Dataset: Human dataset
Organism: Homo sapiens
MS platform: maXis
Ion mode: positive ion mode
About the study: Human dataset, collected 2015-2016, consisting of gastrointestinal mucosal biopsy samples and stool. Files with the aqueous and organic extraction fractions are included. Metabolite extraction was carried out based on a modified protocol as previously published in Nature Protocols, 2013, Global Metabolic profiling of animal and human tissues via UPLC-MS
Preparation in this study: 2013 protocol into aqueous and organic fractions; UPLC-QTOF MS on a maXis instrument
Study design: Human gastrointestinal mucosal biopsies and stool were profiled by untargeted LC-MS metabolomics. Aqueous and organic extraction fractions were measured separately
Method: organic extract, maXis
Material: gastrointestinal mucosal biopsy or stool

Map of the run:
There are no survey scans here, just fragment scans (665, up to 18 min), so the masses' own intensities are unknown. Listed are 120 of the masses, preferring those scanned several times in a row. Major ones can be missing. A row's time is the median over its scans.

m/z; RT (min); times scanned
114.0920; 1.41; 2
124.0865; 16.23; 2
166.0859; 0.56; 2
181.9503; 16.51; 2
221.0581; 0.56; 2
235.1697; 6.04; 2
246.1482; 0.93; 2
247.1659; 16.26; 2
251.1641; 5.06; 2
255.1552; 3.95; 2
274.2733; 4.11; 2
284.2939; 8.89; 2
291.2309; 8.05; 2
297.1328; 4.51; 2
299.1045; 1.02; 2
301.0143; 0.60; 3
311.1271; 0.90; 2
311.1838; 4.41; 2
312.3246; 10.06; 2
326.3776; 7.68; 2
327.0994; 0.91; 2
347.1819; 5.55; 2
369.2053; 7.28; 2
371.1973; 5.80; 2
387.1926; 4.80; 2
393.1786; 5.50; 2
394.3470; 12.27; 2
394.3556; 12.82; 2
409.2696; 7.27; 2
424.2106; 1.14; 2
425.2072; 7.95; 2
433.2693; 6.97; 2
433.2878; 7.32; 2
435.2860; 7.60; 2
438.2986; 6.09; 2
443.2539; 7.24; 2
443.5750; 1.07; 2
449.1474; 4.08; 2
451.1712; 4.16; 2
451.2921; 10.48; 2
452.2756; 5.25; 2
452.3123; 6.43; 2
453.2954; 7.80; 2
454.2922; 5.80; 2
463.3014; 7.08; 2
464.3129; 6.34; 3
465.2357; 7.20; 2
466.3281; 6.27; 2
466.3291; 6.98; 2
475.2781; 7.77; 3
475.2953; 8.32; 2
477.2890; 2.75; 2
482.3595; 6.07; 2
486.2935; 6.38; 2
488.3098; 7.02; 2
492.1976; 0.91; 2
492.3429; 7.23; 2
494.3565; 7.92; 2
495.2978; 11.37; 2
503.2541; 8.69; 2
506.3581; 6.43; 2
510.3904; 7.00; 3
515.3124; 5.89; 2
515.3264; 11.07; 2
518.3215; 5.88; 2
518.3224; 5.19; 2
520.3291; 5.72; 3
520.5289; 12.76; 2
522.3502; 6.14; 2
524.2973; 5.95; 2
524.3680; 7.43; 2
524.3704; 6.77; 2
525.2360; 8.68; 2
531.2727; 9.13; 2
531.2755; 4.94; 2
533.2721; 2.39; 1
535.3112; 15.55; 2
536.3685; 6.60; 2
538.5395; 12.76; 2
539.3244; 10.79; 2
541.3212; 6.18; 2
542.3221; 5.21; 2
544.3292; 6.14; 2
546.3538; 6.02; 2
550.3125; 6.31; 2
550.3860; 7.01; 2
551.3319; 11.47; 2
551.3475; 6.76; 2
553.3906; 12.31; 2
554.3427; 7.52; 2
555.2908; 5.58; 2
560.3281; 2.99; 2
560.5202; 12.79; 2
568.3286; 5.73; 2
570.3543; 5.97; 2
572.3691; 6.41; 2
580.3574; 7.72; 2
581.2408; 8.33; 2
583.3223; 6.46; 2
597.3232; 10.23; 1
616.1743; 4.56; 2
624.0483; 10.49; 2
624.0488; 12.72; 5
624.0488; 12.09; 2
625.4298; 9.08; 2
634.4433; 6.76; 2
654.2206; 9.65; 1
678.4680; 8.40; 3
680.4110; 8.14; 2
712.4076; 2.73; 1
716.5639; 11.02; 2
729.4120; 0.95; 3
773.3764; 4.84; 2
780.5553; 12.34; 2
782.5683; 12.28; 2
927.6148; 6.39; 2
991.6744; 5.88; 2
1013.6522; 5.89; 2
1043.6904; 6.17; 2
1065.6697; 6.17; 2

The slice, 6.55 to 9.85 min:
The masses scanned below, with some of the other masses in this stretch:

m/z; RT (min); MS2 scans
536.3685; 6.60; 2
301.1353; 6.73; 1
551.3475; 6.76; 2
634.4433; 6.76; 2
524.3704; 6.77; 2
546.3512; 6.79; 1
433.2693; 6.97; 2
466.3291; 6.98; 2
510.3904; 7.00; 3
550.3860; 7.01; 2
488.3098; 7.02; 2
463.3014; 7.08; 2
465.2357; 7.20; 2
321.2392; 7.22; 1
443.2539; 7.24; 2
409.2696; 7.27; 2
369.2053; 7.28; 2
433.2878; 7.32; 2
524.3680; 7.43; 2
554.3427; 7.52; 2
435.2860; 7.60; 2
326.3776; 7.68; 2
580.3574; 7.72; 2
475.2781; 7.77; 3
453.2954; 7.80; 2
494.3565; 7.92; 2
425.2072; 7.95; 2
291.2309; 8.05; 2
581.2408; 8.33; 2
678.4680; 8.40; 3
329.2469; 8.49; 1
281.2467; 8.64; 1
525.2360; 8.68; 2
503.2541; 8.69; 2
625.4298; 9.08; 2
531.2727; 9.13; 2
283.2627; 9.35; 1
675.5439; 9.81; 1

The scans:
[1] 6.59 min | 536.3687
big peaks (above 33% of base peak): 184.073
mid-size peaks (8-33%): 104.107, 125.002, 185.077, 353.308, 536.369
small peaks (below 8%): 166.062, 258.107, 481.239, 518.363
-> lysophosphatidylcholine; LPC 19:1; C27H54NO7P; [M+H]+. Double-bond position and branching are not determined.
Peak formulas, by exact mass:
- 104.107: C5H14NO+
- 166.062: C5H13NO3P+
- 184.073: C5H15NO4P+
- 518.363: C27H53NO6P+
- 536.369: C27H55NO7P+ (precursor)

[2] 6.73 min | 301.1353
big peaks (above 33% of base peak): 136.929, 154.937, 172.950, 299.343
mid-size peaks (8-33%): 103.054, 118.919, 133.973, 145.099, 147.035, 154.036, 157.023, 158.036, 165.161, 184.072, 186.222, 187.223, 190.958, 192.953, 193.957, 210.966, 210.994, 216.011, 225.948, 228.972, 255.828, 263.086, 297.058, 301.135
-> By mass alone: 103.054 C8H7+.

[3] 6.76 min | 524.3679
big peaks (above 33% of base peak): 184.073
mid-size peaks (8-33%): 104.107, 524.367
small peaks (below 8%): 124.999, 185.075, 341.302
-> lysophosphatidylcholine; LPC 18:0; C26H54NO7P; [M+H]+.
Peak formulas, by exact mass:
- 104.107: C5H14NO+
- 124.999: C2H6O4P+
- 184.073: C5H15NO4P+
- 524.367: C26H55NO7P+ (precursor)

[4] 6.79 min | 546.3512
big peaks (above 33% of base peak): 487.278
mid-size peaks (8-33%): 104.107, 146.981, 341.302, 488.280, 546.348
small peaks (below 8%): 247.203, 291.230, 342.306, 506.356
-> Appears at about the same time as scan 3, and together they fit one molecule, C26H54NO7P, as [M+H]+ there and [M+Na]+ here. C26H54NO7P, [M+Na]+: LPC 18:0 or an isomer (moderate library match).
Peak formulas, by exact mass:
- 104.107: C5H14NO+
- 146.981: C2H5NaO4P+
- 341.302: C21H41O3+
- 487.278: C23H45NaO7P+
- 546.348: C26H54NNaO7P+ (precursor)

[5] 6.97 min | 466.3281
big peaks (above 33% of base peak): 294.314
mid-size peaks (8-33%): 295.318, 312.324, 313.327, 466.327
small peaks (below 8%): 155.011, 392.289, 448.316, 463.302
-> C23H49NO6P+; most likely C23H48NO6P as [M+H]+. No structure assigned.
Possible structures for C23H48NO6P [M+H]+ (probability):
- 9% CCCCCCCCC=CCCCCCCCCNCCOP(=O)(O)OCC(O)CO (in silico)
- 91% none of these
Peak formulas, by exact mass:
- 155.011: C3H8O5P+
- 294.314: C20H40N+
- 312.324: C20H42NO+
- 392.289: C20H43NO4P+
- 448.316: C23H47NO5P+
- 466.327: C23H49NO6P+ (precursor)

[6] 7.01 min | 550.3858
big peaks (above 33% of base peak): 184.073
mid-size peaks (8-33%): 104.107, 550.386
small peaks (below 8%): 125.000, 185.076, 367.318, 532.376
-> Level 3: LPC 20:1 | C28H56NO7P | [M+H]+. Double-bond position and branching are not determined.
Peak formulas, by exact mass:
- 104.107: C5H14NO+
- 125.000: C2H6O4P+
- 184.073: C5H15NO4P+
- 367.318: C23H43O3+
- 532.376: C28H55NO6P+
- 550.386: C28H57NO7P+ (precursor)

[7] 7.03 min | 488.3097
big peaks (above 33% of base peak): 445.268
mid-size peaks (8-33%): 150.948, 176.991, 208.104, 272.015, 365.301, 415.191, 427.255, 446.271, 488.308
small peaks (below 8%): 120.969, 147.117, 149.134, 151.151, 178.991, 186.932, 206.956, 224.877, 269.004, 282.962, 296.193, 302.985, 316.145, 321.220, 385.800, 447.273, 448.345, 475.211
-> Elutes with scan 5, and together they fit one molecule, C23H48NO6P, as [M+H]+ there and [M+Na]+ here. Likely the lipid LPE O-18:1 (C23H48NO6P, [M+Na]+).
Peak formulas, by exact mass:
- 147.117: C11H15+
- 176.991: C3H7NaO5P+
- 365.301: C21H42NaO3+
- 427.255: C21H41NaO5P+
- 445.268: C21H43NaO6P+
- 488.308: C23H48NNaO6P+ (precursor)

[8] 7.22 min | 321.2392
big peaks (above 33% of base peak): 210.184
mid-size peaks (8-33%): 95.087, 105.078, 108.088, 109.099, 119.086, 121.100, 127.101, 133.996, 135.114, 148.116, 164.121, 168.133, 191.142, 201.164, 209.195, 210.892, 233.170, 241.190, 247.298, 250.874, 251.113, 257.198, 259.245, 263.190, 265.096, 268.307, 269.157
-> By mass alone: 119.086 C9H11+.

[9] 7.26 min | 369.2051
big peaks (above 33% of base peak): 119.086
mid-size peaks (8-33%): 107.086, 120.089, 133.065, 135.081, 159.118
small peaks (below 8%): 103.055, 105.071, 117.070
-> The ion is C23H29O4+.
Possible structures for C23H28O4 [M+H]+ (probability):
- 6% Cc1ccc(C2OCC3(CO2)COC(c2ccc(C)cc2C)OC3)c(C)c1
- 5% Cc1cc(C)cc(C2OCC3(CO2)COC(c2cc(C)cc(C)c2)OC3)c1
- 5% Cc1ccc(C2OCC3(CO2)COC(c2ccc(C)c(C)c2)OC3)cc1C (in silico)
- 4% Cc1ccc(C)c(C2OCC3(CO2)COC(c2cc(C)ccc2C)OC3)c1
- 3% Cc1cccc(C)c1C1OCC2(CO1)COC(c1c(C)cccc1C)OC2
- 77% none of these
Peak formulas, by exact mass:
- 103.055: C8H7+
- 107.086: C8H11+
- 117.070: C9H9+
- 119.086: C9H11+
- 133.065: C9H9O+
- 135.081: C9H11O+

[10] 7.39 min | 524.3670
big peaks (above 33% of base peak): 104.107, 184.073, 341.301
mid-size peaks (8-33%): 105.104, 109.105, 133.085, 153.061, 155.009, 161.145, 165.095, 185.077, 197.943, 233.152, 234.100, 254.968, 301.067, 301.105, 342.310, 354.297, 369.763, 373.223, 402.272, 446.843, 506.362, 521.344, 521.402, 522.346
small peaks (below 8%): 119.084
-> Lipid: LPC 18:0 (C26H54NO7P, [M+H]+). The spectrum gives chain length, not branching or attachment site.
Peak formulas, by exact mass:
- 104.107: C5H14NO+
- 184.073: C5H15NO4P+
- 233.152: C15H21O2+
- 506.362: C26H53NO6P+

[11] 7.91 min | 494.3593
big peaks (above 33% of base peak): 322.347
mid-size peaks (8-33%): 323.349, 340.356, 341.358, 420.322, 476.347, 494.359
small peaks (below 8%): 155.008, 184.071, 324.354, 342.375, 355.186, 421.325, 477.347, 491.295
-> Lipid LPE O-20:1 (C25H52NO6P, [M+H]+); chains and positions are not fixed.
Peak formulas, by exact mass:
- 322.347: C22H44N+
- 340.356: C22H46NO+
- 420.322: C22H47NO4P+
- 476.347: C25H51NO5P+
- 494.359: C25H53NO6P+ (precursor)

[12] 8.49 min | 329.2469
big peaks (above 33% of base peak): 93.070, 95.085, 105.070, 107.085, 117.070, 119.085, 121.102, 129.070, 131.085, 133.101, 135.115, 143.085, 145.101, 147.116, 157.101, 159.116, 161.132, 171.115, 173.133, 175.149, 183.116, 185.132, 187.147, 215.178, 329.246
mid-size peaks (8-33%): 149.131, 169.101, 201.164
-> The ion is C22H33O2+.
Peak formulas, by exact mass:
- 93.070: C7H9+
- 95.085: C7H11+
- 105.070: C8H9+
- 107.085: C8H11+
- 117.070: C9H9+
- 119.085: C9H11+
- 121.102: C9H13+
- 129.070: C10H9+
- 131.085: C10H11+
- 133.101: C10H13+
- 143.085: C11H11+
- 145.101: C11H13+
- 147.116: C11H15+
- 149.131: C11H17+
- 157.101: C12H13+
- 159.116: C12H15+
- 161.132: C12H17+
- 169.101: C13H13+
- 173.133: C13H17+
- 175.149: C13H19+
- 183.116: C14H15+
- 185.132: C14H17+
- 187.147: C14H19+
- 201.164: C15H21+
- 215.178: C16H23+
- 329.246: C22H33O2+ (precursor)

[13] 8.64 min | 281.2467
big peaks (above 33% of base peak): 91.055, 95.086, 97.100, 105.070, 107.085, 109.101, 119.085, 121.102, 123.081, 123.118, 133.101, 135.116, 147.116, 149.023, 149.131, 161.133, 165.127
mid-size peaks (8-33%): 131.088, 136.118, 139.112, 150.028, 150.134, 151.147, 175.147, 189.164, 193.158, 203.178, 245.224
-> The ion is C18H33O2+.
Peak formulas, by exact mass:
- 91.055: C7H7+
- 95.086: C7H11+
- 97.100: C7H13+
- 105.070: C8H9+
- 107.085: C8H11+
- 109.101: C8H13+
- 119.085: C9H11+
- 123.081: C8H11O+
- 133.101: C10H13+
- 135.116: C10H15+
- 139.112: C9H15O+
- 147.116: C11H15+
- 151.147: C11H19+
- 165.127: C11H17O+
- 193.158: C13H21O+
- 203.178: C15H23+

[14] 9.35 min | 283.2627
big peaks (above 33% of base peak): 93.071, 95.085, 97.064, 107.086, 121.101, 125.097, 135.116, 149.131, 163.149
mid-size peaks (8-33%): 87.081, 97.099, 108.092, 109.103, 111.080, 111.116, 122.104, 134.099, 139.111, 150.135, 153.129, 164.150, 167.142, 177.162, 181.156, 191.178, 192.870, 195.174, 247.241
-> C18H35O2+; most likely C18H34O2 as [M+H]+. No structure assigned.
Peak formulas, by exact mass:
- 87.081: C5H11O+
- 93.071: C7H9+
- 95.085: C7H11+
- 107.086: C8H11+
- 111.080: C7H11O+
- 111.116: C8H15+
- 121.101: C9H13+
- 125.097: C8H13O+
- 135.116: C10H15+
- 139.111: C9H15O+
- 149.131: C11H17+
- 167.142: C11H19O+
- 195.174: C13H23O+
- 247.241: C18H31+

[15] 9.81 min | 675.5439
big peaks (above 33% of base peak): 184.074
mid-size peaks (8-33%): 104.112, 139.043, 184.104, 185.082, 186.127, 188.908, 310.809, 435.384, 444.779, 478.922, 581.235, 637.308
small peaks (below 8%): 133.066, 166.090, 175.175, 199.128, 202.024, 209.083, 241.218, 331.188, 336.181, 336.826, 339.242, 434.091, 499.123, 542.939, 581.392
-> Lipid: SM 32:1;O2 (C37H75N2O6P, [M+H]+). Sum composition; the individual chains are not resolved.
Peak formulas, by exact mass:
- 184.074: C5H15NO4P+
- 186.127: C13H16N+
- 435.384: C28H51O3+

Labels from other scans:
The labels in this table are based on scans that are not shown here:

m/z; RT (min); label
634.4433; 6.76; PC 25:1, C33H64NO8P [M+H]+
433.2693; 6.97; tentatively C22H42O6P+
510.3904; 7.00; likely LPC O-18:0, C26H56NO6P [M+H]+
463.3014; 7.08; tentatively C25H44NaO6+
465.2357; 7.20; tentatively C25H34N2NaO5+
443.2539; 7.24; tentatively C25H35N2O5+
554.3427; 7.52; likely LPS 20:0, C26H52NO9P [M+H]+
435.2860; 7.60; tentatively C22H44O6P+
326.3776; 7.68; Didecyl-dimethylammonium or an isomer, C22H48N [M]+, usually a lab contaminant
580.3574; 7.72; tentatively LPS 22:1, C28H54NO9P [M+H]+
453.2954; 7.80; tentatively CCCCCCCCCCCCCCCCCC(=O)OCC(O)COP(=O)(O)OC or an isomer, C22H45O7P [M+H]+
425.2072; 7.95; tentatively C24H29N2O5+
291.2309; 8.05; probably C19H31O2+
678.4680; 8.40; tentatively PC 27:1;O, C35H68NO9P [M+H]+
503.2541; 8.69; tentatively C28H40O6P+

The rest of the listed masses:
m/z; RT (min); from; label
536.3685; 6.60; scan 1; LPC 19:1, C27H54NO7P [M+H]+
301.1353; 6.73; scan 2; unlabelled
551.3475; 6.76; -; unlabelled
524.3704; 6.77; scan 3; LPC 18:0, C26H54NO7P [M+H]+
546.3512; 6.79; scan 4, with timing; probably [M+Na]+ of the molecule that gives 524.3704 (LPC 18:0)
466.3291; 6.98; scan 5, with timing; probably [M+H]+ of the molecule that gives 488.3098 (likely LPE O-18:1)
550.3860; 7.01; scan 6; LPC 20:1, C28H56NO7P [M+H]+
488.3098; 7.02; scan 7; likely LPE O-18:1, C23H48NO6P [M+Na]+
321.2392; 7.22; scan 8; unlabelled
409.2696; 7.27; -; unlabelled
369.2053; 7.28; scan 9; C23H29O4+
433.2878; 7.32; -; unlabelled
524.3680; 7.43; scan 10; LPC 18:0, C26H54NO7P [M+H]+
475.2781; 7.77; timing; probably [M+Na]+ of the molecule that gives 453.2954 (tentatively CCCCCCCCCCCCCCCCCC(=O)OCC(O)COP(=O)(O)OC or an isomer)
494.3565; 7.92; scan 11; LPE O-20:1, C25H52NO6P [M+H]+
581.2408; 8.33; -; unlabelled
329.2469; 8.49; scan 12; C22H33O2+
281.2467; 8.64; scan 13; C18H33O2+
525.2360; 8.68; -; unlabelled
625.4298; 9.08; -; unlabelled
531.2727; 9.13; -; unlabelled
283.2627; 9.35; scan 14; probably C18H34O2 [M+H]+
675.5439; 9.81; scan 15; SM 32:1;O2, C37H75N2O6P [M+H]+

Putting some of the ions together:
- At 6.77 min, 2 masses probably come from one molecule, LPC 18:0 (C26H54NO7P): 524.3704 [M+H]+ and 546.3512 [M+Na]+.
- At 7.02 min, 2 masses probably come from one molecule, likely LPE O-18:1 (C23H48NO6P): 488.3098 [M+Na]+ and 466.3291 [M+H]+.
- At 7.80 min, 2 masses probably come from one molecule, tentatively CCCCCCCCCCCCCCCCCC(=O)OCC(O)COP(=O)(O)OC or an isomer (C22H45O7P): 453.2954 [M+H]+ and 475.2781 [M+Na]+.